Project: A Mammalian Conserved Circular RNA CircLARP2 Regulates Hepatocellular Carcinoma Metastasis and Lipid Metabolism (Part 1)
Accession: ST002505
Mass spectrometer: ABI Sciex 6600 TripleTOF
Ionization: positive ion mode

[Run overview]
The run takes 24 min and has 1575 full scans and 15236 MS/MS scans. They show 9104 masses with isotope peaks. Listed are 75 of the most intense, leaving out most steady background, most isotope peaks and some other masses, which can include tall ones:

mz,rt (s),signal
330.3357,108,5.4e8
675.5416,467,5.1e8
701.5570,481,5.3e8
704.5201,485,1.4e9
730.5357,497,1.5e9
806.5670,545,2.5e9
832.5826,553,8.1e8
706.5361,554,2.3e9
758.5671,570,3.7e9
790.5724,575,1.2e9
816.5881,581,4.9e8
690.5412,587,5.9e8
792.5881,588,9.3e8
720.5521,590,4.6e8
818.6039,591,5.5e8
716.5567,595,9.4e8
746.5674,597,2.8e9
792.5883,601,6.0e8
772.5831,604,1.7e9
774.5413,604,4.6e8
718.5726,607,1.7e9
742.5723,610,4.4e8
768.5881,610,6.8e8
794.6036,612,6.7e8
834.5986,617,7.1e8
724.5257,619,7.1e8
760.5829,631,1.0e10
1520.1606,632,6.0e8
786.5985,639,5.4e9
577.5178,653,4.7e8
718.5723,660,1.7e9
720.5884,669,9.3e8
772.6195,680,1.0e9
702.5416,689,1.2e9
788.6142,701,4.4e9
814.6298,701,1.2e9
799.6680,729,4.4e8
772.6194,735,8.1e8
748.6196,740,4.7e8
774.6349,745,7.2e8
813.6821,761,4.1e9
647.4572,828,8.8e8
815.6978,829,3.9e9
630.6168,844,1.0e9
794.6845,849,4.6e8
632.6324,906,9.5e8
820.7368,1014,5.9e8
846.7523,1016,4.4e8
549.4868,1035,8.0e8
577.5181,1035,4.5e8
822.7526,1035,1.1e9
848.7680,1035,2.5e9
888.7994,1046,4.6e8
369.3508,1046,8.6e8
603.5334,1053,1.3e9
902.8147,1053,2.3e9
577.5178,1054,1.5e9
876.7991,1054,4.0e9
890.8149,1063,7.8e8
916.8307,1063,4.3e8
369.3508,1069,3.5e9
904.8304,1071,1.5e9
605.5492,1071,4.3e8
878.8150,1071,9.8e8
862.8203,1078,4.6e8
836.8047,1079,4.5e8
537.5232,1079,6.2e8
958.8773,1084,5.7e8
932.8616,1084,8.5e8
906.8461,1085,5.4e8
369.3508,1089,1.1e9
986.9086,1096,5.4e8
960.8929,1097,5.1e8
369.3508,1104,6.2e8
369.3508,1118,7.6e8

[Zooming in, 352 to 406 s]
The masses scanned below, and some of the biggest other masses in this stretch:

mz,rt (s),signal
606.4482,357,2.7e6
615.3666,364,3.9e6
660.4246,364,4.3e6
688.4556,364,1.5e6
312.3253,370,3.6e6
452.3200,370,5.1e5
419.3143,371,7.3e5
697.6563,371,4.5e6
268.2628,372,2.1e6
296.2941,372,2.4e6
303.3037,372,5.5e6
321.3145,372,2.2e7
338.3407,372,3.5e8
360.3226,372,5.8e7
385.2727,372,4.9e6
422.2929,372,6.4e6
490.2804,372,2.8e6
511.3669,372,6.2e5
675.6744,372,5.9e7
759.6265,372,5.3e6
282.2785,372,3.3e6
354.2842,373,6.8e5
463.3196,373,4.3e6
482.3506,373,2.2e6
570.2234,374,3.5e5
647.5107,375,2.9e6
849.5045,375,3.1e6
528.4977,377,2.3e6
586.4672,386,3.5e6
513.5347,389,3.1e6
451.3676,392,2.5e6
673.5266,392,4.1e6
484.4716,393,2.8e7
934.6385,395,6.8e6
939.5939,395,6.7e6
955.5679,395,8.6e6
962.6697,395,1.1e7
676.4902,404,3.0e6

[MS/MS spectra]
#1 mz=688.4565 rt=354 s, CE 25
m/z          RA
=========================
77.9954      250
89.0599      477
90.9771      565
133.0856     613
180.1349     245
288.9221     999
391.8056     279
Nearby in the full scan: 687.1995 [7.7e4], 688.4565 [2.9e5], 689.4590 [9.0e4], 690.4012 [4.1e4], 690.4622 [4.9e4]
Low-mass fragments fit 133.0856 C6H13O3+, 89.0599 C4H9O2+. Commonly read as 133.0856 (polyethylene glycol unit), 89.0599 (polyethylene glycol unit), though other structures fit. Formula: undetermined. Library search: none.

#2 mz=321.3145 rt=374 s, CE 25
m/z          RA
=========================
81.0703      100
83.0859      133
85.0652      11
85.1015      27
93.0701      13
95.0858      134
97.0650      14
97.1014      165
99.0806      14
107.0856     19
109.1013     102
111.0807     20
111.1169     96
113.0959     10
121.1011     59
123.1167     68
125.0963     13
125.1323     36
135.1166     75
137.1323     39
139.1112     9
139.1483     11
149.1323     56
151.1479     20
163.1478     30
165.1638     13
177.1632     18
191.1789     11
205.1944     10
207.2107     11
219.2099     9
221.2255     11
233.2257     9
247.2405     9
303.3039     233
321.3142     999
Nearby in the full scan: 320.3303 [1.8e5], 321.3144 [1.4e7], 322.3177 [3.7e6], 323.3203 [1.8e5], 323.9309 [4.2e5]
Ion formula C22H41O+; adduct and structure open. Class: Fatty Acyls. Possibly formed in the source.
Fragment ions: 321.3142 C22H41O+ precursor; 207.2107 C15H27+; 205.1944 C15H25+; 191.1789 C14H23+; 177.1632 C13H21+; 165.1638 C12H21+; 163.1478 C12H19+; 151.1479 C11H19+; 149.1323 C11H17+; 139.1483 C10H19+; 137.1323 C10H17+; 135.1166 C10H15+; 125.1323 C9H17+; 125.0963 C8H13O+; 123.1167 C9H15+; 121.1011 C9H13+; 113.0959 C7H13O+; 111.1169 C8H15+; 111.0807 C7H11O+; 109.1013 C8H13+; 107.0856 C8H11+; 99.0806 C6H11O+; 97.1014 C7H13+; 97.0650 C6H9O+; 95.0858 C7H11+; 93.0701 C7H9+; 85.1015 C6H13+; 85.0652 C5H9O+; 83.0859 C6H11+; 81.0703 C6H9+

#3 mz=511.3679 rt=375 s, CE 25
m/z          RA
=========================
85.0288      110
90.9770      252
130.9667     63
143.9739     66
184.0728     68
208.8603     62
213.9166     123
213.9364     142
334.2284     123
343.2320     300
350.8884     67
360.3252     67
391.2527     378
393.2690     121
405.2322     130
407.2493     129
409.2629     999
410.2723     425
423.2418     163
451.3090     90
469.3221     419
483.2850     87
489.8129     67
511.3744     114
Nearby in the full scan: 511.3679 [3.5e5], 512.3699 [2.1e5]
Precursor loses C3H6 to 469.3221. Low-mass fragments fit 85.0288 C4H5O2+. Candidate ion formulas, none certain: C35H47N2O+, score 0.11. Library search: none.

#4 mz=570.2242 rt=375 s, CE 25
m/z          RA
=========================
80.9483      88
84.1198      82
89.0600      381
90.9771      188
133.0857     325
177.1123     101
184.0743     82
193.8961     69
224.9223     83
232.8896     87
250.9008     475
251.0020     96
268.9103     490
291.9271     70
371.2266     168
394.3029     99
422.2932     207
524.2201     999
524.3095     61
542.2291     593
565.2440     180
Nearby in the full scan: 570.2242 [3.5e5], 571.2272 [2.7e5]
Precursor loses CH2O2 to 524.2201. Low-mass fragments fit 133.0857 C6H13O3+, 89.0600 C4H9O2+. Commonly read as 133.0857 (polyethylene glycol unit), 89.0600 (polyethylene glycol unit), though other structures fit. Formula: undetermined. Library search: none.

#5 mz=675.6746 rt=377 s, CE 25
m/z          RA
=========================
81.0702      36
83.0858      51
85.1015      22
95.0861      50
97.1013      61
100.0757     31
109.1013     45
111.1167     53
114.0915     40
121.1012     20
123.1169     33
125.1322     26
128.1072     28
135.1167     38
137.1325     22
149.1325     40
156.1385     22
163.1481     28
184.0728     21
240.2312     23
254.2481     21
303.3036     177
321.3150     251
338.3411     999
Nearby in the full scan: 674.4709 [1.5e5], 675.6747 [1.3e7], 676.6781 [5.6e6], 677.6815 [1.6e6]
Ion formula C44H87N2O2+; adduct and structure open.
Fragment ions: 338.3411 C22H44NO+; 321.3150 C22H41O+; 149.1325 C11H17+; 111.1167 C8H15+; 109.1013 C8H13+; 97.1013 C7H13+; 95.0861 C7H11+; 83.0858 C6H11+

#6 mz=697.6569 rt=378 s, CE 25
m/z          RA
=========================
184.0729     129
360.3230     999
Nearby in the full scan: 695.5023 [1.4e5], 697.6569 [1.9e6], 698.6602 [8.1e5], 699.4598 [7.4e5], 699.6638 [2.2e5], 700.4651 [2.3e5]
Ion formula C44H86N2NaO2+; adduct and structure open. Another ion of the same compound would help confirm this.
Fragment ions: 360.3230 C22H43NNaO+

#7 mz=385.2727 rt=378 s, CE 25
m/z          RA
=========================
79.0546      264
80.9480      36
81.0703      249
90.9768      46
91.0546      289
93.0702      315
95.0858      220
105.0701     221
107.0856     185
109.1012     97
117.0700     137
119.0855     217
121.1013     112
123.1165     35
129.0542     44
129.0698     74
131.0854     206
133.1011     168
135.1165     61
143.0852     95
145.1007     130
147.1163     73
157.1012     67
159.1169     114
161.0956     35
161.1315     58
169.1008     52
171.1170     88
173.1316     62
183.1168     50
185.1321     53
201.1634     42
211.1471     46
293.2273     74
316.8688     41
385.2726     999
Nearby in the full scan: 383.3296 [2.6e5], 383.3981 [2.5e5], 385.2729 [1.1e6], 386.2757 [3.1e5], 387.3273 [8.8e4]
Ion formula C25H37O3+; adduct and structure open.
Fragment ions: 385.2726 C25H37O3+ precursor; 293.2273 C22H29+; 201.1634 C15H21+; 185.1321 C14H17+; 183.1168 C14H15+; 171.1170 C13H15+; 169.1008 C13H13+; 161.0956 C11H13O+; 159.1169 C12H15+; 157.1012 C12H13+; 147.1163 C11H15+; 145.1007 C11H13+; 143.0852 C11H11+; 135.1165 C10H15+; 133.1011 C10H13+; 131.0854 C10H11+; 129.0698 C10H9+; 129.0542 C6H9O3+; 123.1165 C9H15+; 121.1013 C9H13+; 119.0855 C9H11+; 117.0700 C9H9+; 109.1012 C8H13+; 107.0856 C8H11+; 105.0701 C8H9+; 95.0858 C7H11+; 93.0702 C7H9+; 91.0546 C7H7+; 81.0703 C6H9+; 79.0546 C6H7+

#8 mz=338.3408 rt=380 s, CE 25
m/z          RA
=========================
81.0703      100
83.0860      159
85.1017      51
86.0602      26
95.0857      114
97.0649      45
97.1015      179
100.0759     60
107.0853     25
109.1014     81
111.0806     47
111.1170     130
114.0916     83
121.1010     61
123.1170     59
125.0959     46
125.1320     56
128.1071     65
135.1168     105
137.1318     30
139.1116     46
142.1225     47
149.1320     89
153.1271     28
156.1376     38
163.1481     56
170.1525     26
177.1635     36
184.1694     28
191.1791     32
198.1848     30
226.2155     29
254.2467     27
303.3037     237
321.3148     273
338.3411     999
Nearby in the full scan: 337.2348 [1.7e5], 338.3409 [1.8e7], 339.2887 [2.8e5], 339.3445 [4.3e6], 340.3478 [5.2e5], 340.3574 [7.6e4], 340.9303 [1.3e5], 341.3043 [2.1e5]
Elutes with scan 2, and the two masses fit one molecule, C22H40O, as [M+H]+ there and [M+NH4]+ here. The ion is then C22H44NO+.
Fragment ions: 338.3411 C22H44NO+ precursor; 321.3148 C22H41O+; 198.1848 C12H24NO+; 184.1694 C11H22NO+; 177.1635 C13H21+; 163.1481 C12H19+; 156.1376 C9H18NO+; 153.1271 C10H17O+; 149.1320 C11H17+; 142.1225 C8H16NO+; 139.1116 C9H15O+; 137.1318 C10H17+; 135.1168 C10H15+; 128.1071 C7H14NO+; 125.1320 C9H17+; 125.0959 C8H13O+; 123.1170 C9H15+; 121.1010 C9H13+; 114.0916 C6H12NO+; 111.1170 C8H15+; 111.0806 C7H11O+; 109.1014 C8H13+; 107.0853 C8H11+; 100.0759 C5H10NO+; 97.1015 C7H13+; 97.0649 C6H9O+; 95.0857 C7H11+; 86.0602 C4H8NO+; 85.1017 C6H13+; 83.0860 C6H11+; 81.0703 C6H9+

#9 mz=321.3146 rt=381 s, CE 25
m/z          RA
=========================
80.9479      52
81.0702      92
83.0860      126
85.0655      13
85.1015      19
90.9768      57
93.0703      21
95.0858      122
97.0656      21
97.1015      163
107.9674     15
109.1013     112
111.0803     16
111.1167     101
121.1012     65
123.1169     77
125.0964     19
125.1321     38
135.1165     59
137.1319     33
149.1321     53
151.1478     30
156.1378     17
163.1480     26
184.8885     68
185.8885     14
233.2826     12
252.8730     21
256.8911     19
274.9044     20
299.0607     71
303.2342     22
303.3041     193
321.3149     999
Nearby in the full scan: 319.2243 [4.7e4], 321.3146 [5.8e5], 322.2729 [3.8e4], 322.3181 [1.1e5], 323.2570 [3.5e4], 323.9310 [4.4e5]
Elutes with scan 5, whose fragments include this mass, so it may be a piece formed before the scan. Going by this scan only: Ion formula C22H41O+; adduct and structure open. Possibly formed in the source.
Fragment ions: 321.3149 C22H41O+ precursor; 303.3041 C22H39+; 163.1480 C12H19+; 151.1478 C11H19+; 149.1321 C11H17+; 137.1319 C10H17+; 135.1165 C10H15+; 125.1321 C9H17+; 125.0964 C8H13O+; 123.1169 C9H15+; 121.1012 C9H13+; 111.1167 C8H15+; 111.0803 C7H11O+; 109.1013 C8H13+; 97.1015 C7H13+; 97.0656 C6H9O+; 95.0858 C7H11+; 93.0703 C7H9+; 85.1015 C6H13+; 85.0655 C5H9O+; 83.0860 C6H11+; 81.0702 C6H9+

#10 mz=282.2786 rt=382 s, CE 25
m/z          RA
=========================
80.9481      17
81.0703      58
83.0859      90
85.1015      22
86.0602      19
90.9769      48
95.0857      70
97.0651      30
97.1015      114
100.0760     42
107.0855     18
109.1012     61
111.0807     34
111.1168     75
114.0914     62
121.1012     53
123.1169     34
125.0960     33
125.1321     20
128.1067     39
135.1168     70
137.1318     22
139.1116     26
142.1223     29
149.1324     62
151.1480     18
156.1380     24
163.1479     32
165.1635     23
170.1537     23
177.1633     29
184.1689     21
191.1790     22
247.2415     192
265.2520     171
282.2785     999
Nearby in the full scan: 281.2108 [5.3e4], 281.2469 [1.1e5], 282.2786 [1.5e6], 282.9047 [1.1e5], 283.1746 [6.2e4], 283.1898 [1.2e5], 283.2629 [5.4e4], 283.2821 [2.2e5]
FA 18:1 amide, C18H35NO, [M+H]+ (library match).
Fragment ions: 282.2785 C18H36NO+ precursor; 265.2520 C18H33O+; 247.2415 C18H31+; 184.1689 C11H22NO+; 170.1537 C10H20NO+; 165.1635 C12H21+; 156.1380 C9H18NO+; 151.1480 C11H19+; 149.1324 C11H17+; 142.1223 C8H16NO+; 139.1116 C9H15O+; 137.1318 C10H17+; 135.1168 C10H15+; 128.1067 C7H14NO+; 125.1321 C9H17+; 125.0960 C8H13O+; 123.1169 C9H15+; 121.1012 C9H13+; 114.0914 C6H12NO+; 111.1168 C8H15+; 111.0807 C7H11O+; 109.1012 C8H13+; 107.0855 C8H11+; 100.0760 C5H10NO+; 97.1015 C7H13+; 97.0651 C6H9O+; 95.0857 C7H11+; 86.0602 C4H8NO+; 85.1015 C6H13+; 83.0859 C6H11+; 81.0703 C6H9+

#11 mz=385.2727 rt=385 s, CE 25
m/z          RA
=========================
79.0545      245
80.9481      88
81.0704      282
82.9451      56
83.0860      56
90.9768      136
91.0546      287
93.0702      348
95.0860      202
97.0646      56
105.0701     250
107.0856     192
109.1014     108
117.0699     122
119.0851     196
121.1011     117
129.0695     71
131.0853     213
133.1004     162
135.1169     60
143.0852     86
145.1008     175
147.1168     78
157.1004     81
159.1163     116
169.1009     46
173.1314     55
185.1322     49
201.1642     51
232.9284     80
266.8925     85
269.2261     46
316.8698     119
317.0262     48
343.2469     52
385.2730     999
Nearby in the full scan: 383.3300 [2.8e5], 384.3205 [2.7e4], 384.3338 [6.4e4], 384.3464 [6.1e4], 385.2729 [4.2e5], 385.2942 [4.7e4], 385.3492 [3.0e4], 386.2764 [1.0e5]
Ion formula C25H37O3+; adduct and structure open. Possibly formed in the source.
Fragment ions: 385.2730 C25H37O3+ precursor; 269.2261 C20H29+; 201.1642 C15H21+; 185.1322 C14H17+; 169.1009 C13H13+; 159.1163 C12H15+; 157.1004 C12H13+; 147.1168 C11H15+; 145.1008 C11H13+; 143.0852 C11H11+; 135.1169 C10H15+; 133.1004 C10H13+; 131.0853 C10H11+; 129.0695 C10H9+; 121.1011 C9H13+; 119.0851 C9H11+; 117.0699 C9H9+; 109.1014 C8H13+; 107.0856 C8H11+; 105.0701 C8H9+; 97.0646 C6H9O+; 95.0860 C7H11+; 93.0702 C7H9+; 91.0546 C7H7+; 83.0860 C6H11+; 81.0704 C6H9+; 79.0545 C6H7+

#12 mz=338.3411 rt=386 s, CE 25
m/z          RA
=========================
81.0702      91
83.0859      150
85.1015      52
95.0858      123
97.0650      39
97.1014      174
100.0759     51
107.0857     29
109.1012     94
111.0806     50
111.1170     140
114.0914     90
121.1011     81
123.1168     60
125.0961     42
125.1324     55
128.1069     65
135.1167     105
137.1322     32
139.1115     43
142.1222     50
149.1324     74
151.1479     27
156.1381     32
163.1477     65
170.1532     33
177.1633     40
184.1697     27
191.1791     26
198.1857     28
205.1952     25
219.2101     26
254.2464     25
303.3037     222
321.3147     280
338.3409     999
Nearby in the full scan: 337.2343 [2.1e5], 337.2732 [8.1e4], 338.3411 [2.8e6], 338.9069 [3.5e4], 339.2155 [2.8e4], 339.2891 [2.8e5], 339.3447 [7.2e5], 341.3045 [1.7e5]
Comes out with scan 2, and the two masses fit one molecule, C22H40O, as [M+H]+ there and [M+NH4]+ here. The ion is then C22H44NO+.
Fragment ions: 338.3409 C22H44NO+ precursor; 321.3147 C22H41O+; 198.1857 C12H24NO+; 184.1697 C11H22NO+; 177.1633 C13H21+; 170.1532 C10H20NO+; 163.1477 C12H19+; 156.1381 C9H18NO+; 151.1479 C11H19+; 149.1324 C11H17+; 142.1222 C8H16NO+; 139.1115 C9H15O+; 137.1322 C10H17+; 135.1167 C10H15+; 128.1069 C7H14NO+; 125.1324 C9H17+; 125.0961 C8H13O+; 123.1168 C9H15+; 121.1011 C9H13+; 114.0914 C6H12NO+; 111.1170 C8H15+; 111.0806 C7H11O+; 109.1012 C8H13+; 107.0857 C8H11+; 100.0759 C5H10NO+; 97.1014 C7H13+; 97.0650 C6H9O+; 95.0858 C7H11+; 85.1015 C6H13+; 83.0859 C6H11+; 81.0702 C6H9+

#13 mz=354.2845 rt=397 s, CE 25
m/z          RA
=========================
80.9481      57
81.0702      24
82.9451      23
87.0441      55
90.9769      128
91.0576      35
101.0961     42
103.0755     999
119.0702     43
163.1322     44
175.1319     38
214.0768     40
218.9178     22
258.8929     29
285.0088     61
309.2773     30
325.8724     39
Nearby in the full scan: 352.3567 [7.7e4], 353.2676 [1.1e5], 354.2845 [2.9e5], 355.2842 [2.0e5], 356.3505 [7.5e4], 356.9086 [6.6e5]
Tentative composition C17H40NO6+.
Fragment ions: 163.1322 C8H19O3+; 119.0702 C5H11O3+; 103.0755 C5H11O2+; 101.0961 C6H13O+; 87.0441 C4H7O2+
Structure candidates for C17H36O6 [M+NH4]+, most likely first: CCCCOCCOCCOCOCCOCCOCCCC (0.33); other (0.67)

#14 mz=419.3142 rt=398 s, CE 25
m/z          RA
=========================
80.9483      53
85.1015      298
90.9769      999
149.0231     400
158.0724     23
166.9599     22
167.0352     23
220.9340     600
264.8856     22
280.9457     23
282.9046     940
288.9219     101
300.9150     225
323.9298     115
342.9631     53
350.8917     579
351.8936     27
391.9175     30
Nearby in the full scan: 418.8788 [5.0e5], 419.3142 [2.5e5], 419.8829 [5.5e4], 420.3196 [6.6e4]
Ion formula C26H43O4+; adduct and structure open. Some main peaks are unassigned, so the spectrum may be mixed. The spectrum may be mixed.

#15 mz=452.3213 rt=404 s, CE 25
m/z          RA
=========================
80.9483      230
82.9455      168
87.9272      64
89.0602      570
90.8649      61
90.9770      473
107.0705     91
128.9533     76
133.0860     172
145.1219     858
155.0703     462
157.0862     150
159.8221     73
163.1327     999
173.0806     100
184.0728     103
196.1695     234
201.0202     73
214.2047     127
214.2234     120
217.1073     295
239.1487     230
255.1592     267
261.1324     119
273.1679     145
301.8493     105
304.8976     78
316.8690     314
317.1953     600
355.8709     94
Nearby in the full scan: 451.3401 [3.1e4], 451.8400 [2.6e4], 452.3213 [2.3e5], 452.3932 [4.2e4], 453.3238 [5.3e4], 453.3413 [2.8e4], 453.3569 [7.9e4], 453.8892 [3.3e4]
Ion formula C22H46NO8+; adduct and structure open.
Fragment ions: 239.1487 C10H23O6+; 217.1073 C10H17O5+; 196.1695 C12H22NO+; 173.0806 C8H13O4+; 163.1327 C8H19O3+; 157.0862 C8H13O3+; 155.0703 C8H11O3+; 145.1219 C8H17O2+; 133.0860 C6H13O3+; 107.0705 C4H11O3+; 89.0602 C4H9O2+

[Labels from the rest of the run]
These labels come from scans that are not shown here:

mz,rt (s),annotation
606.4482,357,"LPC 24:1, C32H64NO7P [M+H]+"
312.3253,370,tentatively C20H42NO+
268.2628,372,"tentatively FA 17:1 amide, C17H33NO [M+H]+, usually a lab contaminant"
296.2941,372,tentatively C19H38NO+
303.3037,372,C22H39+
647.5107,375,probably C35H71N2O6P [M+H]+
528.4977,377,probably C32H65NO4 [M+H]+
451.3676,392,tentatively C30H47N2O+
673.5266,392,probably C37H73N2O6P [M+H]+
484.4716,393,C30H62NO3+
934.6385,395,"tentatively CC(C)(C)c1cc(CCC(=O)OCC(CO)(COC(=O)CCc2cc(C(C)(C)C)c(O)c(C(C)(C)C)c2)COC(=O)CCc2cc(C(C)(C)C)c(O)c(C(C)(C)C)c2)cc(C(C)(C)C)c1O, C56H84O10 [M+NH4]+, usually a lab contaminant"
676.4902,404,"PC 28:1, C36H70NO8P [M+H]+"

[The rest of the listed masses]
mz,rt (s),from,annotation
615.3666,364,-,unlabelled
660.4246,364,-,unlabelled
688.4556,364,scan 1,unlabelled
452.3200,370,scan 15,C22H46NO8+
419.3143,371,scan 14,probably C26H43O4+ (the spectrum may be mixed)
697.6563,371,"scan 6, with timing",probably [2M+Na]+ of the molecule that gives 338.3407 (C22H43NO)
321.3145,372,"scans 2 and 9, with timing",probably [M+H-NH3]+ of the molecule that gives 338.3407 (C22H43NO)
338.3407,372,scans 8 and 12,probably C22H43NO [M+H]+
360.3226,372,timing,probably [M+Na]+ of the molecule that gives 338.3407 (C22H43NO)
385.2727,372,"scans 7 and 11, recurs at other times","C25H37O3+ (perhaps background, or a peak's tail)"
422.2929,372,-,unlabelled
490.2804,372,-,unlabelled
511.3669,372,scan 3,unlabelled
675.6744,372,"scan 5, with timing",probably [2M+H]+ of the molecule that gives 338.3407 (C22H43NO)
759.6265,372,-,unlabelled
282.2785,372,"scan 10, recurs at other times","putatively FA 18:1 amide, C18H35NO [M+H]+, usually a lab contaminant (perhaps background, or a peak's tail)"
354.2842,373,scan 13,tentatively C17H40NO6+
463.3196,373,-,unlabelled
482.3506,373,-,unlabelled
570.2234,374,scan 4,unlabelled
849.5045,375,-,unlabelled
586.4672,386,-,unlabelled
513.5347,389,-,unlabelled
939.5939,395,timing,"probably [M+Na]+ of the molecule that gives 934.6385 (C56H84O10), usually a lab contaminant"
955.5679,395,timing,"probably [M+K]+ of the molecule that gives 934.6385 (C56H84O10), usually a lab contaminant"
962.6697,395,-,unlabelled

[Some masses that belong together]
- At 372 s, 5 masses probably come from one molecule, C22H43NO: 338.3407 [M+H]+, 360.3226 [M+Na]+, 675.6744 [2M+H]+, 697.6563 [2M+Na]+ and 321.3145 [M+H-NH3]+.
- At 395 s, 3 masses probably come from one molecule, tentatively CC(C)(C)c1cc(CCC(=O)OCC(CO)(COC(=O)CCc2cc(C(C)(C)C)c(O)c(C(C)(C)C)c2)COC(=O)CCc2cc(C(C)(C)C)c(O)c(C(C)(C)C)c2)cc(C(C)(C)C)c1O (C56H84O10), usually a lab contaminant: 934.6385 [M+NH4]+, 939.5939 [M+Na]+ and 955.5679 [M+K]+.